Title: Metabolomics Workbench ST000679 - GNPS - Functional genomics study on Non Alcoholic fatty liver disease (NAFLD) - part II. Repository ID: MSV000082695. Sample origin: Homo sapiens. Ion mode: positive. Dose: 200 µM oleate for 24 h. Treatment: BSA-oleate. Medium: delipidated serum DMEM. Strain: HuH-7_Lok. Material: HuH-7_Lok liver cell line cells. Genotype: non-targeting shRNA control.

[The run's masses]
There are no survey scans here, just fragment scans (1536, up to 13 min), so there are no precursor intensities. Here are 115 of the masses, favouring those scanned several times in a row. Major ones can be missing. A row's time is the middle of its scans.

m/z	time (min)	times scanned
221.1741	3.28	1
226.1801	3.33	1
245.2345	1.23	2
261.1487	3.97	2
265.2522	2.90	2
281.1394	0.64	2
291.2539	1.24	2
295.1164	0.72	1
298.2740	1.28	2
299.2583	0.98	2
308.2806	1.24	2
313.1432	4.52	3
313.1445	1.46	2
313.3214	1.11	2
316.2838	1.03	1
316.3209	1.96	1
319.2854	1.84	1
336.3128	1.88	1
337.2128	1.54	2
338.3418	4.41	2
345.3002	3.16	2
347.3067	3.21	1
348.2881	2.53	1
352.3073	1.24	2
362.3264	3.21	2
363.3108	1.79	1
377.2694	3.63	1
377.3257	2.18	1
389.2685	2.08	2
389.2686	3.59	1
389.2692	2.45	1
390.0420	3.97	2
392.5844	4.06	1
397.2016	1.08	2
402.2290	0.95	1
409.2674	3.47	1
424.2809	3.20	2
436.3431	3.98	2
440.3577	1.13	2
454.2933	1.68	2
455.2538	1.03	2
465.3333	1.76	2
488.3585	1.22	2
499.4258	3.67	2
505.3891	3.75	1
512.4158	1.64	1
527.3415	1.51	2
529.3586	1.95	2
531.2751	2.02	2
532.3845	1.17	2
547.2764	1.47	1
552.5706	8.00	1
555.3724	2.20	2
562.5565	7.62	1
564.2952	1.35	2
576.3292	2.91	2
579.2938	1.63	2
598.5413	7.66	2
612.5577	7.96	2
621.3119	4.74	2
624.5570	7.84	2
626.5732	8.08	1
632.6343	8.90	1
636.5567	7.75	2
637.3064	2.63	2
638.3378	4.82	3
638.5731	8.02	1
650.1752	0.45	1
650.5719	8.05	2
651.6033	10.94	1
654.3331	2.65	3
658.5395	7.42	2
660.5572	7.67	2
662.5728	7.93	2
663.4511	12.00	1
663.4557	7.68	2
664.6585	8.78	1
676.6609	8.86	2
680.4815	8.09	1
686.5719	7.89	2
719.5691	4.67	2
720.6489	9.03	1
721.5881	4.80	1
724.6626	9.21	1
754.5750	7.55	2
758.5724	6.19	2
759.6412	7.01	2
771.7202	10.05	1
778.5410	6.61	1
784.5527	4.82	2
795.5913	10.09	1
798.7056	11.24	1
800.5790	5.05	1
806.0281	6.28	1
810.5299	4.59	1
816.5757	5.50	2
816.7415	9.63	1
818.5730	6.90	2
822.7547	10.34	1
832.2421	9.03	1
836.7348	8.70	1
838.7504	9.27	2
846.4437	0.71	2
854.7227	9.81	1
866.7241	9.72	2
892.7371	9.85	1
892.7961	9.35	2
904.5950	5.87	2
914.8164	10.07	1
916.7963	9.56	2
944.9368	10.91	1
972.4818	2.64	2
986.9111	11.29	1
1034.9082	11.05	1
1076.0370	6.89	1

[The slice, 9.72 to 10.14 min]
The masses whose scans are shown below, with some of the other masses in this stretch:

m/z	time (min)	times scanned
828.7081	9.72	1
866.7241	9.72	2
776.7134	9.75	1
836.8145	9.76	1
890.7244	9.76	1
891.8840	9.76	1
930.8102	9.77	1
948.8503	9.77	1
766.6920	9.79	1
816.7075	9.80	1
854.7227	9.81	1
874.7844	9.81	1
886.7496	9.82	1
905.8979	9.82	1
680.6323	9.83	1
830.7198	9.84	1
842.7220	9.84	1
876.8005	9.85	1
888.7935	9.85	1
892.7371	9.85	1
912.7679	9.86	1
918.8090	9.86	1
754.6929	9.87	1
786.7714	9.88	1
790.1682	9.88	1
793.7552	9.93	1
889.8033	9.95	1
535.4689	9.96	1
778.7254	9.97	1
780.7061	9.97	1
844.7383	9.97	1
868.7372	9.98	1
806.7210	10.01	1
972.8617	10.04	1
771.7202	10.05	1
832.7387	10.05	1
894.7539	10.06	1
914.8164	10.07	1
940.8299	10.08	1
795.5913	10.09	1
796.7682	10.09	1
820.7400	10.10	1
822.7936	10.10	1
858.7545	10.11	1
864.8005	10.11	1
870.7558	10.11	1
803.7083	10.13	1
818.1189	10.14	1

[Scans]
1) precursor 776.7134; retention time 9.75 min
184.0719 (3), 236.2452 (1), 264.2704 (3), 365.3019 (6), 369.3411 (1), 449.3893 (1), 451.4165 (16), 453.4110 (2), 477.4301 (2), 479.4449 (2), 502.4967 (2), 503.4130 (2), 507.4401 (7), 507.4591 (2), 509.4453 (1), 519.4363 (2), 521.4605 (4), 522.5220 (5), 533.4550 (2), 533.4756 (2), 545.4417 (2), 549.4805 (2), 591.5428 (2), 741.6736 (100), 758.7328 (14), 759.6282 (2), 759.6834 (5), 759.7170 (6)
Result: Likely formula C49H90O5 ([M+NH4]+, ion C49H94NO5+).
Annotated peaks:
759.6834 C49H91O5+
741.6736 C49H89O4+
522.5220 C34H68NO2+
507.4401 C32H59O4+
451.4165 C29H55O3+

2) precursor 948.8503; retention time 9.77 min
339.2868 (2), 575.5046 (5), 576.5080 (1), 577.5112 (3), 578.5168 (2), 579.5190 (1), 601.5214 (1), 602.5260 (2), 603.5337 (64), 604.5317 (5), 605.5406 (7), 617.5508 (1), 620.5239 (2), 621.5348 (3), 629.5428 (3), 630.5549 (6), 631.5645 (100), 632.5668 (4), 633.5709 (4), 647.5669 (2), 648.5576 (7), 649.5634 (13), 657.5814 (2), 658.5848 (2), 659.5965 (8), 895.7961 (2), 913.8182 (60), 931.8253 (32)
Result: Ion formula probably C59H112NO7+. What was isolated is the M+2 isotope of that ion.

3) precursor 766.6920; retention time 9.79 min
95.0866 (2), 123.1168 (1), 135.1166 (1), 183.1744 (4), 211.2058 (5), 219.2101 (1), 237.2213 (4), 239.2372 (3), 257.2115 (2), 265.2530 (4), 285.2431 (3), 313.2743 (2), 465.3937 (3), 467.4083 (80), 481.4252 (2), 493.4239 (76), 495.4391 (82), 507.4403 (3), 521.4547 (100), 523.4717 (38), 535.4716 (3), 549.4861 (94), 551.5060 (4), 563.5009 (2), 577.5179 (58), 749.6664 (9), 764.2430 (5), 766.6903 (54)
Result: triacylglycerol; TG 44:1; C47H88O6; [M+NH4]+.
Annotated peaks:
766.6903 C47H92NO6+ precursor
749.6664 C47H89O6+
577.5179 C37H69O4+
549.4861 C35H65O4+
523.4717 C33H63O4+
521.4547 C33H61O4+
495.4391 C31H59O4+
493.4239 C31H57O4+
467.4083 C29H55O4+
211.2058 C14H27O+

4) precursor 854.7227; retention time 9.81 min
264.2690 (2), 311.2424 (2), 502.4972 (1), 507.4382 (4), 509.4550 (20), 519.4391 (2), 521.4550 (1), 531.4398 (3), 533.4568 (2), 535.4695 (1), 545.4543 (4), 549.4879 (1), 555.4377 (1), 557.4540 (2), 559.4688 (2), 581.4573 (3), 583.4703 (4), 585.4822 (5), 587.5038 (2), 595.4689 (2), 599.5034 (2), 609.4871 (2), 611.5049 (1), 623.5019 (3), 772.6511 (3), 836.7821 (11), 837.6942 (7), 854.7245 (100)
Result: [M+NH4]+ of TG 51:6, C54H92O6 (rule-based lipid annotation).
Annotated peaks:
854.7245 C54H96NO6+ precursor
837.6942 C54H93O6+
772.6511 C48H86NO6+
623.5019 C41H67O4+
611.5049 C40H67O4+
609.4871 C40H65O4+
599.5034 C39H67O4+
595.4689 C39H63O4+
587.5038 C38H67O4+
583.4703 C38H63O4+
581.4573 C38H61O4+
559.4688 C36H63O4+
557.4540 C36H61O4+
555.4377 C36H59O4+
549.4879 C35H65O4+
545.4543 C35H61O4+
535.4695 C34H63O4+
533.4568 C34H61O4+
531.4398 C34H59O4+
521.4550 C33H61O4+
519.4391 C33H59O4+
509.4550 C32H61O4+
507.4382 C32H59O4+
502.4972 C34H64NO+
264.2690 C18H34N+

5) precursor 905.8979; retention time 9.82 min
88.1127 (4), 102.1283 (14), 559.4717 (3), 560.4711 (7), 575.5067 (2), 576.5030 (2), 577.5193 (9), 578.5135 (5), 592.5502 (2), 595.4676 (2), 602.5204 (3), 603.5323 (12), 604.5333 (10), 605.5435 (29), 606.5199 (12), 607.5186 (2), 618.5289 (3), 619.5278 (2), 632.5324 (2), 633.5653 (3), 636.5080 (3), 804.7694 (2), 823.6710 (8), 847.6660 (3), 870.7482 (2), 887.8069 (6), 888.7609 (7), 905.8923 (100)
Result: Fragments with one fitting formula: 102.1283 C6H16N+, 88.1127 C5H14N+.

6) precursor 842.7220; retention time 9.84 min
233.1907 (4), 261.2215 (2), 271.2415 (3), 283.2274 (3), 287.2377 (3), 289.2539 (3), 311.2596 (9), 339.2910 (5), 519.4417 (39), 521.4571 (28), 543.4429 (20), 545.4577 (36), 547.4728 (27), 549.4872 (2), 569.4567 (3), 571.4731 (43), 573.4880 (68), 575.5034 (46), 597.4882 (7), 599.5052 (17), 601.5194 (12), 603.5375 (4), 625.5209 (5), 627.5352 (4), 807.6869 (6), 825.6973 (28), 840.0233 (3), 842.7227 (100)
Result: triacylglycerol; TG 50:5; C53H92O6; [M+NH4]+.
Annotated peaks:
842.7227 C53H96NO6+ precursor
825.6973 C53H93O6+
807.6869 C53H91O5+
627.5352 C41H71O4+
625.5209 C41H69O4+
603.5375 C39H71O4+
601.5194 C39H69O4+
599.5052 C39H67O4+
597.4882 C39H65O4+
575.5034 C37H67O4+
573.4880 C37H65O4+
571.4731 C37H63O4+
569.4567 C37H61O4+
547.4728 C35H63O4+
545.4577 C35H61O4+
543.4429 C35H59O4+
521.4571 C33H61O4+
519.4417 C33H59O4+
339.2910 C21H39O3+
311.2596 C19H35O3+
289.2539 C20H33O+
287.2377 C20H31O+
283.2274 C17H31O3+
271.2415 C20H31+
233.1907 C16H25O+

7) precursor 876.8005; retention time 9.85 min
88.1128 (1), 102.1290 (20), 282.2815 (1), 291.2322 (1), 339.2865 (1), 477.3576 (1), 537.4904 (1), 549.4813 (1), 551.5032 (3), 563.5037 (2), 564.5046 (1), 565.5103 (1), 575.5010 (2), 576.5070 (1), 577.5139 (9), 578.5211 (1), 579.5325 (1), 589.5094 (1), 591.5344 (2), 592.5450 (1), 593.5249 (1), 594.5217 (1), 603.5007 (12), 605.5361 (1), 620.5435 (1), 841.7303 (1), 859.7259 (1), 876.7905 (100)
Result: Ion formula probably C55H106NO6+.

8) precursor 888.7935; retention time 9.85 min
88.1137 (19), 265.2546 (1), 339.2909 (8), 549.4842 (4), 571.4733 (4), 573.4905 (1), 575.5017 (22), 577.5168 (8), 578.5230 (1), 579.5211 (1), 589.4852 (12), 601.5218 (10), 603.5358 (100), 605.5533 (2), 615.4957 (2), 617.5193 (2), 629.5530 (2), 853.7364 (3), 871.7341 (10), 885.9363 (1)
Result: Ion formula probably C56H106NO6+.
Annotated peaks:
603.5358 C39H71O4+
601.5218 C39H69O4+
589.4852 C37H65O5+
577.5168 C37H69O4+
575.5017 C37H67O4+
339.2909 C21H39O3+

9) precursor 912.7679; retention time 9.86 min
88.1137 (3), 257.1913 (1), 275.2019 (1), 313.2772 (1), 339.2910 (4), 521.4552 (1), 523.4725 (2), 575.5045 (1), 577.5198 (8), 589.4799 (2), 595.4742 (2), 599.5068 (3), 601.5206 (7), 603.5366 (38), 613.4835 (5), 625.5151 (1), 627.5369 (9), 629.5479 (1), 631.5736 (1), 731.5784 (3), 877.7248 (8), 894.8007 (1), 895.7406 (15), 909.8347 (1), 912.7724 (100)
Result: Ion formula probably C57H102NO7+.
Annotated peaks:
912.7724 C57H102NO7+ precursor
895.7406 C57H99O7+
877.7248 C57H97O6+
731.5784 C45H79O7+
627.5369 C41H71O4+
613.4835 C39H65O5+
603.5366 C39H71O4+
601.5206 C39H69O4+
599.5068 C39H67O4+
595.4742 C39H63O4+
589.4799 C37H65O5+
577.5198 C37H69O4+
523.4725 C33H63O4+
339.2910 C21H39O3+

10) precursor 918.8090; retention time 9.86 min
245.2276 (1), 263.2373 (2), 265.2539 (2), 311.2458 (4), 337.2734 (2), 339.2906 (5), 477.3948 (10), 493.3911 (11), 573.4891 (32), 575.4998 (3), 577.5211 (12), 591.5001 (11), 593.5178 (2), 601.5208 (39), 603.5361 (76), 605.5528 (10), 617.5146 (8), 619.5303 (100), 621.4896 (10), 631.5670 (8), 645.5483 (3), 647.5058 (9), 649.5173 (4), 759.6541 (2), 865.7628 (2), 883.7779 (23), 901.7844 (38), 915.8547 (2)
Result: Ion formula probably C57H108NO7+.
Annotated peaks:
901.7844 C57H105O7+
883.7779 C57H103O6+
631.5670 C41H75O4+
619.5303 C39H71O5+
617.5146 C39H69O5+
605.5528 C39H73O4+
603.5361 C39H71O4+
601.5208 C39H69O4+
591.5001 C37H67O5+
577.5211 C37H69O4+
573.4891 C37H65O4+
493.3911 C30H53O5+
477.3948 C30H53O4+
339.2906 C21H39O3+

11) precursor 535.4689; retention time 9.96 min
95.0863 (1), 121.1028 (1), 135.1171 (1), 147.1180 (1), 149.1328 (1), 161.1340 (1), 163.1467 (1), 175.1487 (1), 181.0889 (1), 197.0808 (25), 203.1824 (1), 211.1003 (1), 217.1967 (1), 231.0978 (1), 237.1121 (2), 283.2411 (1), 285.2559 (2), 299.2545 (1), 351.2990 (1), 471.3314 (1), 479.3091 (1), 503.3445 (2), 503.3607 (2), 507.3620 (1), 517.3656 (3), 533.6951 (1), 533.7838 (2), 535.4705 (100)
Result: Fragments with one fitting formula: 147.1180 C11H15+, 95.0863 C7H11+.

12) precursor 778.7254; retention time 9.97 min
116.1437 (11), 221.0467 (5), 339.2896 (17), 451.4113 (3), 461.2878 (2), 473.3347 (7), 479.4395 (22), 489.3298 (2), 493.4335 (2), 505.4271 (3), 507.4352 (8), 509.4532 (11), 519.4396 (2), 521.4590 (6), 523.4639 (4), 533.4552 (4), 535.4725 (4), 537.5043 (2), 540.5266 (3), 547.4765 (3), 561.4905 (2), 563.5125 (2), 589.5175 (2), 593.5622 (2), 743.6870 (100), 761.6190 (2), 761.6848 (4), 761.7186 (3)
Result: Neutral losses: H2O + NH3 to 743.6870. Fragments with one fitting formula: 116.1437 C7H18N+.

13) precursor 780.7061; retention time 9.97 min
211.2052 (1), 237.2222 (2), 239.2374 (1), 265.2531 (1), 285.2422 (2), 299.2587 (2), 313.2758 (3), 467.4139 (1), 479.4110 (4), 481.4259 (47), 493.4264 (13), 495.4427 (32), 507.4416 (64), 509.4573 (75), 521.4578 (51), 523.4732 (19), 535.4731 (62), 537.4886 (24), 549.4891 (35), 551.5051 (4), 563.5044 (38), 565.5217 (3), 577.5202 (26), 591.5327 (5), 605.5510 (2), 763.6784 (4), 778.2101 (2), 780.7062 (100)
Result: [M+NH4]+ of TG 45:1, C48H90O6 (rule-based lipid annotation).
Annotated peaks:
780.7062 C48H94NO6+ precursor
763.6784 C48H91O6+
591.5327 C38H71O4+
577.5202 C37H69O4+
565.5217 C36H69O4+
563.5044 C36H67O4+
551.5051 C35H67O4+
549.4891 C35H65O4+
537.4886 C34H65O4+
535.4731 C34H63O4+
523.4732 C33H63O4+
521.4578 C33H61O4+
509.4573 C32H61O4+
507.4416 C32H59O4+
495.4427 C31H59O4+
493.4264 C31H57O4+
481.4259 C30H57O4+
479.4110 C30H55O4+

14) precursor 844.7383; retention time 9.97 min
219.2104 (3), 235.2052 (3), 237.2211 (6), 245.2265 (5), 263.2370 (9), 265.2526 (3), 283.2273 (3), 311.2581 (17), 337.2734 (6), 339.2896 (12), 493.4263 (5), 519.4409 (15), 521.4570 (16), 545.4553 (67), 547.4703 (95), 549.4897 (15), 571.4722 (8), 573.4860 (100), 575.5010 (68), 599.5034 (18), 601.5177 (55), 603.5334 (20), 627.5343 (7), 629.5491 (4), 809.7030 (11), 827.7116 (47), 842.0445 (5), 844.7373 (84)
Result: [M+NH4]+ of TG 50:4, C53H94O6 (rule-based lipid annotation). Sum composition; the individual chains are not resolved.
Annotated peaks:
844.7373 C53H98NO6+ precursor
827.7116 C53H95O6+
809.7030 C53H93O5+
629.5491 C41H73O4+
627.5343 C41H71O4+
603.5334 C39H71O4+
601.5177 C39H69O4+
599.5034 C39H67O4+
575.5010 C37H67O4+
573.4860 C37H65O4+
571.4722 C37H63O4+
549.4897 C35H65O4+
547.4703 C35H63O4+
545.4553 C35H61O4+
521.4570 C33H61O4+
519.4409 C33H59O4+
493.4263 C31H57O4+
339.2896 C21H39O3+
337.2734 C21H37O3+
311.2581 C19H35O3+
263.2370 C18H31O+
245.2265 C18H29+
237.2211 C16H29O+

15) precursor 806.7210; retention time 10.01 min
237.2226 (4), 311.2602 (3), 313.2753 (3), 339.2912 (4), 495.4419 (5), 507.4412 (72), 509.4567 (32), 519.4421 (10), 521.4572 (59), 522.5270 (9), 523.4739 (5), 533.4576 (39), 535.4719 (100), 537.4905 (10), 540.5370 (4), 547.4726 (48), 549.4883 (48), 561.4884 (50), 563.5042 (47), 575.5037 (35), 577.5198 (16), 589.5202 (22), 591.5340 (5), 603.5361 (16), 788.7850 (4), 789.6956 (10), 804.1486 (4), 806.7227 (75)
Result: [M+NH4]+ of TG 47:2, C50H92O6 (rule-based lipid annotation). Only the total of carbons and double bonds is known.
Annotated peaks:
806.7227 C50H96NO6+ precursor
789.6956 C50H93O6+
603.5361 C39H71O4+
591.5340 C38H71O4+
589.5202 C38H69O4+
577.5198 C37H69O4+
575.5037 C37H67O4+
563.5042 C36H67O4+
561.4884 C36H65O4+
549.4883 C35H65O4+
547.4726 C35H63O4+
540.5370 C34H70NO3+
537.4905 C34H65O4+
535.4719 C34H63O4+
533.4576 C34H61O4+
523.4739 C33H63O4+
522.5270 C34H68NO2+
521.4572 C33H61O4+
519.4421 C33H59O4+
509.4567 C32H61O4+
507.4412 C32H59O4+
495.4419 C31H59O4+

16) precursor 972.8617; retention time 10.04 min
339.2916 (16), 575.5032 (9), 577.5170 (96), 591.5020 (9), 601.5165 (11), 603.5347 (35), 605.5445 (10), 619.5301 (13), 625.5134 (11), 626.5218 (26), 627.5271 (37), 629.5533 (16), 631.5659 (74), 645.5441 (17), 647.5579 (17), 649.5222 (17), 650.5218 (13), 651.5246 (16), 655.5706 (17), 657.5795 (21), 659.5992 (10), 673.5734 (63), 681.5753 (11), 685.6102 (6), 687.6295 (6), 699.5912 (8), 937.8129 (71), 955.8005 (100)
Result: Ion formula probably C61H114NO7+. A better scan would help confirm this.
Annotated peaks:
699.5912 C45H79O5+
687.6295 C45H83O4+
685.6102 C45H81O4+
673.5734 C43H77O5+
659.5992 C43H79O4+
657.5795 C43H77O4+
655.5706 C43H75O4+
651.5246 C39H71O7+
647.5579 C41H75O5+
645.5441 C41H73O5+
631.5659 C41H75O4+
629.5533 C41H73O4+
627.5271 C40H69NO4+•
619.5301 C39H71O5+
603.5347 C39H71O4+
601.5165 C39H69O4+
591.5020 C37H67O5+
577.5170 C37H69O4+
575.5032 C37H67O4+
339.2916 C21H39O3+

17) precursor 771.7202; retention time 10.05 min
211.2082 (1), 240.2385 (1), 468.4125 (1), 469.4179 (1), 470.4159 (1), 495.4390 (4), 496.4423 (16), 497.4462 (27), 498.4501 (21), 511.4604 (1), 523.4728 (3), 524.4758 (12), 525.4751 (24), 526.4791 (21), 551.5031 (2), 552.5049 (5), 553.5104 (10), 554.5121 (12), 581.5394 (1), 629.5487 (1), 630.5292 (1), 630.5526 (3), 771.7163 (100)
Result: Ion formula probably C46H95N2O6+. This ion alone may not settle the call.
Annotated peaks:
771.7163 C46H95N2O6+ precursor
554.5121 C34H68NO4+
498.4501 C30H60NO4+

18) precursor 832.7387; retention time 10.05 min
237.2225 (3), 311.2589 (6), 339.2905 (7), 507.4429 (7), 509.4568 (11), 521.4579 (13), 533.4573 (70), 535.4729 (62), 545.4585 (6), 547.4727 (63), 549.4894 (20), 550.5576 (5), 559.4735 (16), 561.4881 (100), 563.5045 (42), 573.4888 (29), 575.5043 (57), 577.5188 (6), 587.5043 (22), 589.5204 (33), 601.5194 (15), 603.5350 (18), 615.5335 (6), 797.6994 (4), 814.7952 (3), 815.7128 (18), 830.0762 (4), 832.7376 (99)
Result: triacylglycerol; TG 49:3; C52H94O6; [M+NH4]+.
Annotated peaks:
832.7376 C52H98NO6+ precursor
815.7128 C52H95O6+
797.6994 C52H93O5+
615.5335 C40H71O4+
603.5350 C39H71O4+
601.5194 C39H69O4+
589.5204 C38H69O4+
587.5043 C38H67O4+
577.5188 C37H69O4+
575.5043 C37H67O4+
573.4888 C37H65O4+
563.5045 C36H67O4+
561.4881 C36H65O4+
559.4735 C36H63O4+
550.5576 C36H72NO2+
549.4894 C35H65O4+
547.4727 C35H63O4+
545.4585 C35H61O4+
535.4729 C34H63O4+
533.4573 C34H61O4+
521.4579 C33H61O4+
509.4568 C32H61O4+
507.4429 C32H59O4+
339.2905 C21H39O3+
311.2589 C19H35O3+

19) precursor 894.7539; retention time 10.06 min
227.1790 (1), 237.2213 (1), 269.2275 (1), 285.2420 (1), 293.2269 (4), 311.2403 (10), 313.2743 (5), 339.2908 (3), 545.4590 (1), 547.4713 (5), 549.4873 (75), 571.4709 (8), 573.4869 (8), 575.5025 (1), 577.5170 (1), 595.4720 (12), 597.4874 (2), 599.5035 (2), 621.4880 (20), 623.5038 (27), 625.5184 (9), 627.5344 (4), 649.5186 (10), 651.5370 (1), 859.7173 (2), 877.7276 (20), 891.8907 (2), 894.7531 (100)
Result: Level 3: TG 54:7 | C57H96O6 | [M+NH4]+.
Annotated peaks:
894.7531 C57H100NO6+ precursor
877.7276 C57H97O6+
649.5186 C43H69O4+
627.5344 C41H71O4+
625.5184 C41H69O4+
623.5038 C41H67O4+
621.4880 C41H65O4+
595.4720 C39H63O4+
573.4869 C37H65O4+
571.4709 C37H63O4+
549.4873 C35H65O4+
547.4713 C35H63O4+
339.2908 C21H39O3+
313.2743 C19H37O3+
293.2269 C22H29+

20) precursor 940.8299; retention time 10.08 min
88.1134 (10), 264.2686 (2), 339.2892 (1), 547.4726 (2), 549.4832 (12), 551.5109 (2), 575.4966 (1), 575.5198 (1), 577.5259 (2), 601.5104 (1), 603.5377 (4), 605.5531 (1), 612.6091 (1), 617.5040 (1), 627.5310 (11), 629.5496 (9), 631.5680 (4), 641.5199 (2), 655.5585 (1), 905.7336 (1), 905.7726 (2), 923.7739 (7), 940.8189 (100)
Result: The ion is C60H110NO6+.
Annotated peaks:
631.5680 C41H75O4+
629.5496 C41H73O4+
627.5310 C41H71O4+
612.6091 C42H78NO+
605.5531 C39H73O4+
603.5377 C39H71O4+
577.5259 C40H67NO+•
547.4726 C35H63O4+
339.2892 C21H39O3+
264.2686 C18H34N+

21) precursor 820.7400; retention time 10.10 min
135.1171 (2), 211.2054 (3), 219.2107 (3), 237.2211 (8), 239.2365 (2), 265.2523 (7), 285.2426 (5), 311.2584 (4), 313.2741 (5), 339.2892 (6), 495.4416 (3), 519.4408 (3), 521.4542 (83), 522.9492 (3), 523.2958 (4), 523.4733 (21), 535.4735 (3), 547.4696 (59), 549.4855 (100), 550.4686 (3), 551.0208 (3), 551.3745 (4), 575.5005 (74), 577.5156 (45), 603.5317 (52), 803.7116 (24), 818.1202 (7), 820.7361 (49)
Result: [M+NH4]+ of TG 48:2, C51H94O6 (rule-based lipid annotation).
Annotated peaks:
820.7361 C51H98NO6+ precursor
803.7116 C51H95O6+
603.5317 C39H71O4+
577.5156 C37H69O4+
575.5005 C37H67O4+
549.4855 C35H65O4+
547.4696 C35H63O4+
523.4733 C33H63O4+
521.4542 C33H61O4+
339.2892 C21H39O3+
313.2741 C19H37O3+
311.2584 C19H35O3+
285.2426 C17H33O3+
265.2523 C18H33O+
237.2211 C16H29O+

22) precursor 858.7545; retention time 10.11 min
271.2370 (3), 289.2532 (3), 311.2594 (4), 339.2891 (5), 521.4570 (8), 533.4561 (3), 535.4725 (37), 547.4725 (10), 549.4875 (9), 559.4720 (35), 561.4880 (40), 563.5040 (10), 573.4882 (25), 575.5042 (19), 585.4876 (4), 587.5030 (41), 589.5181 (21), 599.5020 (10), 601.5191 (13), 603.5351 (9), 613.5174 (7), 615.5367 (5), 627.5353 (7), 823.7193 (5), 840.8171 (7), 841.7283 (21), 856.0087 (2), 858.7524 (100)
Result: Level 3: TG 51:4 | C54H96O6 | [M+NH4]+.
Annotated peaks:
858.7524 C54H100NO6+ precursor
841.7283 C54H97O6+
823.7193 C54H95O5+
627.5353 C41H71O4+
615.5367 C40H71O4+
613.5174 C40H69O4+
603.5351 C39H71O4+
601.5191 C39H69O4+
599.5020 C39H67O4+
589.5181 C38H69O4+
587.5030 C38H67O4+
585.4876 C38H65O4+
575.5042 C37H67O4+
573.4882 C37H65O4+
563.5040 C36H67O4+
561.4880 C36H65O4+
559.4720 C36H63O4+
549.4875 C35H65O4+
547.4725 C35H63O4+
535.4725 C34H63O4+
533.4561 C34H61O4+
521.4570 C33H61O4+
339.2891 C21H39O3+
311.2594 C19H35O3+
289.2532 C20H33O+

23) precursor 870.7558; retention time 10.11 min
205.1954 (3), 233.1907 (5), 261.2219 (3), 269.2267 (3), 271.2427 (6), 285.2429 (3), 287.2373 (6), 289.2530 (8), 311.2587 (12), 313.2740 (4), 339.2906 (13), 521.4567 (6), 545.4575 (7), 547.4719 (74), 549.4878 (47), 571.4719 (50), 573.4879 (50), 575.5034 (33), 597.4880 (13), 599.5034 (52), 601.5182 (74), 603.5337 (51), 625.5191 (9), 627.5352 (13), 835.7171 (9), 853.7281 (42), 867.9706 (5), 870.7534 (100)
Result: triacylglycerol; TG 52:5; C55H96O6; [M+NH4]+.
Annotated peaks:
870.7534 C55H100NO6+ precursor
853.7281 C55H97O6+
835.7171 C55H95O5+
627.5352 C41H71O4+
625.5191 C41H69O4+
603.5337 C39H71O4+
601.5182 C39H69O4+
599.5034 C39H67O4+
597.4880 C39H65O4+
575.5034 C37H67O4+
573.4879 C37H65O4+
571.4719 C37H63O4+
549.4878 C35H65O4+
547.4719 C35H63O4+
545.4575 C35H61O4+
521.4567 C33H61O4+
339.2906 C21H39O3+
313.2740 C19H37O3+
311.2587 C19H35O3+
289.2530 C20H33O+
287.2373 C20H31O+
285.2429 C17H33O3+
271.2427 C20H31+
269.2267 C20H29+
261.2219 C18H29O+
233.1907 C16H25O+
205.1954 C15H25+

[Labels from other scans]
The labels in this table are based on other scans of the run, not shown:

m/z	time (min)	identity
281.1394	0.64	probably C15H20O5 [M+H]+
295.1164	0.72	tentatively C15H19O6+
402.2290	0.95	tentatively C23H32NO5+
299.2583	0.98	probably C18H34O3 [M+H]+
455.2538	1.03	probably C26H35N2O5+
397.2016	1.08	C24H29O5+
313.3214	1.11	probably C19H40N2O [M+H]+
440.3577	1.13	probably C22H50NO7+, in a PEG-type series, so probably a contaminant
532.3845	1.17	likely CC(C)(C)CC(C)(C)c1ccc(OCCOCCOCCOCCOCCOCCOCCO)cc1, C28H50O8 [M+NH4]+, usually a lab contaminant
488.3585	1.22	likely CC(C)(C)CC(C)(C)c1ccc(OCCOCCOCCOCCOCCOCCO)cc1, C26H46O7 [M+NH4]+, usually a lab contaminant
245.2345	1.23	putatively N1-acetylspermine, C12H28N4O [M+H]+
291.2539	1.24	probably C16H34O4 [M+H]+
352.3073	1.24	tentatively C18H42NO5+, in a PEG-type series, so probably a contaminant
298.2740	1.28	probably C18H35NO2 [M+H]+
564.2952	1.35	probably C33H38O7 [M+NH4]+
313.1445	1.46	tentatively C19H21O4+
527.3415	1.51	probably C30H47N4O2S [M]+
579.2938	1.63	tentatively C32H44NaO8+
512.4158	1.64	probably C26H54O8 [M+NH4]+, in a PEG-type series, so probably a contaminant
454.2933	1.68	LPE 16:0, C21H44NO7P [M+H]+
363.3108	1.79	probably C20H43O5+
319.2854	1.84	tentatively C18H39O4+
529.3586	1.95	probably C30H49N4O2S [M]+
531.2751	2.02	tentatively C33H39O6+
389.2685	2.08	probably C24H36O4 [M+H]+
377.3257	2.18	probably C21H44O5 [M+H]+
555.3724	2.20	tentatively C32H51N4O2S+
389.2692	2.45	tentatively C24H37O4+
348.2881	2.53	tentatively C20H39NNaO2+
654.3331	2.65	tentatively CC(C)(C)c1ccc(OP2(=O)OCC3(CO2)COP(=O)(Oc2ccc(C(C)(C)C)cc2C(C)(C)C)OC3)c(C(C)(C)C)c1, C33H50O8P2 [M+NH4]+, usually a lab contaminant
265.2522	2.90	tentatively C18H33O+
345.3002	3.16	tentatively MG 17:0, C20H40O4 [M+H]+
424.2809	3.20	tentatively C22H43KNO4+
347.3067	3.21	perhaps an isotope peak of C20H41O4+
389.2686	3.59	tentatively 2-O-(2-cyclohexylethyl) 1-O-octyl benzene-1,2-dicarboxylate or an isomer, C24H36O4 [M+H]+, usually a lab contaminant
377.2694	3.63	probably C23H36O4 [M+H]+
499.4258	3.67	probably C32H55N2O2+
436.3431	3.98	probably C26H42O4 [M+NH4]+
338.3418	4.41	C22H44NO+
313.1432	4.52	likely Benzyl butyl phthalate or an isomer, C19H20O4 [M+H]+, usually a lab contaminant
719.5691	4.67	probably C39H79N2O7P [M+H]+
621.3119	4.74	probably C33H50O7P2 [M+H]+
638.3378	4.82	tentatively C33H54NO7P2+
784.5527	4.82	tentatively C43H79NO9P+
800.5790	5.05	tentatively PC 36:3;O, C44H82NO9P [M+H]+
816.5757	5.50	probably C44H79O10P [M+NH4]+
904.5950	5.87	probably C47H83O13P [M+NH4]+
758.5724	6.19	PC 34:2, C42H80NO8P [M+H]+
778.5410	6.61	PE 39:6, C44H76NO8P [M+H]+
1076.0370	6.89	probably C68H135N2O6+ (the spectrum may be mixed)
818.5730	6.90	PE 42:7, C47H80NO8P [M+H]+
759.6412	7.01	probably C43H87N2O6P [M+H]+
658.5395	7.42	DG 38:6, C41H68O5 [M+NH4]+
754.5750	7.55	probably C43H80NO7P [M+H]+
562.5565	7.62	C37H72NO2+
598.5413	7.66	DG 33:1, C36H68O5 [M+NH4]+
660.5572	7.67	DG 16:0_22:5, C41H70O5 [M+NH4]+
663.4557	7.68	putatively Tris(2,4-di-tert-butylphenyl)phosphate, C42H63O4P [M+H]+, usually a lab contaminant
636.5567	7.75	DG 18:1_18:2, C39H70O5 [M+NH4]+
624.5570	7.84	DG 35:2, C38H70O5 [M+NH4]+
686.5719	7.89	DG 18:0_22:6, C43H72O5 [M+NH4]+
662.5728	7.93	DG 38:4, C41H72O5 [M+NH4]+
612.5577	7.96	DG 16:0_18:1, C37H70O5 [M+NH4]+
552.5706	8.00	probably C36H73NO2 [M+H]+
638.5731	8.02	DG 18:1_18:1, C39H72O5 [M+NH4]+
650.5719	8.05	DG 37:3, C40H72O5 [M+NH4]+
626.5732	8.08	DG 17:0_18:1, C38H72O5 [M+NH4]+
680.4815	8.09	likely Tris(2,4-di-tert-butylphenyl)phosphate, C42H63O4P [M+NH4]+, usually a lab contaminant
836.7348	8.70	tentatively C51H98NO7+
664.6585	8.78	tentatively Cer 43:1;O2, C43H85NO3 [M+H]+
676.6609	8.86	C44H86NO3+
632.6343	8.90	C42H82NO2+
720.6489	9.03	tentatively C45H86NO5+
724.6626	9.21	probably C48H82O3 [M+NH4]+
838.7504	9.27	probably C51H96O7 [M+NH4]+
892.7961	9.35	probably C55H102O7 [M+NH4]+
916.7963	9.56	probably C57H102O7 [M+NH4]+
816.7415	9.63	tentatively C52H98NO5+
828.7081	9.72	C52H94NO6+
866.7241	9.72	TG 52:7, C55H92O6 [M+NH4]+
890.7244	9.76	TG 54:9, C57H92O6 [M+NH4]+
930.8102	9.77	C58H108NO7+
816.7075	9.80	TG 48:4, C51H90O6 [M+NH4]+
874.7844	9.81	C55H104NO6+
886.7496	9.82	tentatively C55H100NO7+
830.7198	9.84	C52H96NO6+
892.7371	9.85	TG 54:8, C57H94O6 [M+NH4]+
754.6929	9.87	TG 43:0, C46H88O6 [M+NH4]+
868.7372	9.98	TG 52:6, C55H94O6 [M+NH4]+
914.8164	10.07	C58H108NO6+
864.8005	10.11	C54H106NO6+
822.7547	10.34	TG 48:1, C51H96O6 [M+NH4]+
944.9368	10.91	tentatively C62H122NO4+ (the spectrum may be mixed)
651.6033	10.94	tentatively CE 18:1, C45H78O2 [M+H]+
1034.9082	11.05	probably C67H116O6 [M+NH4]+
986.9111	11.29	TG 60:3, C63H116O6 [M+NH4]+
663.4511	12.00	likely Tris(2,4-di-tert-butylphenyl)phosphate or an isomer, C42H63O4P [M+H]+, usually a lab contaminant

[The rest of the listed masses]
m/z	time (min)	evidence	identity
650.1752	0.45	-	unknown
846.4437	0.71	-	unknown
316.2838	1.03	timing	probably [M+NH4]+ of the molecule that gives 299.2583 (C18H34O3)
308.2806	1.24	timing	probably [M+NH4]+ of the molecule that gives 291.2539 (C16H34O4)
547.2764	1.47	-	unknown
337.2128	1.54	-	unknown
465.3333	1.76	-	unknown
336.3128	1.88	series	likely an ethoxylated polymer, in a series 44.026 Da apart in neutral mass
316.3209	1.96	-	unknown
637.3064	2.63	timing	probably [M+H]+ of the molecule that gives 654.3331 (C33H50O8P2), usually a lab contaminant
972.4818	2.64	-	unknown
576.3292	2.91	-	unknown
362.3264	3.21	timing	probably [M+NH4]+ of the molecule that gives 345.3002 (tentatively MG 17:0)
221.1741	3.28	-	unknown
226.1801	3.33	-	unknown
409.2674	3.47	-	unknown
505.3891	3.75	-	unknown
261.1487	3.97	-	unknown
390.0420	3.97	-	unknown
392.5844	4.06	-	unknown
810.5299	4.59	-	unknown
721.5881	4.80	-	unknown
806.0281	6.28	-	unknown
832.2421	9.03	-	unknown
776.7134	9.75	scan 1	probably C49H90O5 [M+NH4]+
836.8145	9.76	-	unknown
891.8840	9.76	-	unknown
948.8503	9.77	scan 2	perhaps an isotope peak of C59H112NO7+
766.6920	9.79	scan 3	TG 44:1, C47H88O6 [M+NH4]+
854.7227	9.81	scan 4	TG 51:6, C54H92O6 [M+NH4]+
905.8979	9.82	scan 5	unknown
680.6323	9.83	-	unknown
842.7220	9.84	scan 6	TG 50:5, C53H92O6 [M+NH4]+
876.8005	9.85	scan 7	tentatively C55H106NO6+
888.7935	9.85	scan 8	tentatively C56H106NO6+
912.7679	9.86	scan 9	tentatively C57H102NO7+
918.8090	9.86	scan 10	tentatively C57H108NO7+
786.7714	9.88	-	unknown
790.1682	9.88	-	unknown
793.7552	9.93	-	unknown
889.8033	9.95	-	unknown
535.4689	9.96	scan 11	unknown
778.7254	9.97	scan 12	unknown
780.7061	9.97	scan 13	TG 45:1, C48H90O6 [M+NH4]+
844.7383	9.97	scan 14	TG 50:4, C53H94O6 [M+NH4]+
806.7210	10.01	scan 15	TG 47:2, C50H92O6 [M+NH4]+
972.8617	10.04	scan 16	tentatively C61H114NO7+
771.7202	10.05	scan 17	tentatively C46H95N2O6+
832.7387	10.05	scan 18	TG 49:3, C52H94O6 [M+NH4]+
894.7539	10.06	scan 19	TG 54:7, C57H96O6 [M+NH4]+
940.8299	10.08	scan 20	C60H110NO6+
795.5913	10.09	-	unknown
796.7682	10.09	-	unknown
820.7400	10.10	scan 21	TG 48:2, C51H94O6 [M+NH4]+
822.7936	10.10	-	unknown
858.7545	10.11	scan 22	TG 51:4, C54H96O6 [M+NH4]+
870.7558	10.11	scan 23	TG 52:5, C55H96O6 [M+NH4]+
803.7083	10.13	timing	probably [M+H]+ of the molecule that gives 820.7400 (TG 48:2)
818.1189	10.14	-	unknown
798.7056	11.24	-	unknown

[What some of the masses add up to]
- At 0.98 min, 2 masses probably come from one molecule, C18H34O3: 299.2583 [M+H]+ and 316.2838 [M+NH4]+.
- At 1.24 min, 2 masses probably come from one molecule, C16H34O4: 291.2539 [M+H]+ and 308.2806 [M+NH4]+.
- At 2.65 min, 2 masses probably come from one molecule, tentatively CC(C)(C)c1ccc(OP2(=O)OCC3(CO2)COP(=O)(Oc2ccc(C(C)(C)C)cc2C(C)(C)C)OC3)c(C(C)(C)C)c1 (C33H50O8P2), usually a lab contaminant: 654.3331 [M+NH4]+ and 637.3064 [M+H]+.
- At 3.16 min, 2 masses probably come from one molecule, tentatively MG 17:0 (C20H40O4): 345.3002 [M+H]+ and 362.3264 [M+NH4]+.
- At 10.10 min, 2 masses probably come from one molecule, TG 48:2 (C51H94O6): 820.7400 [M+NH4]+ and 803.7083 [M+H]+.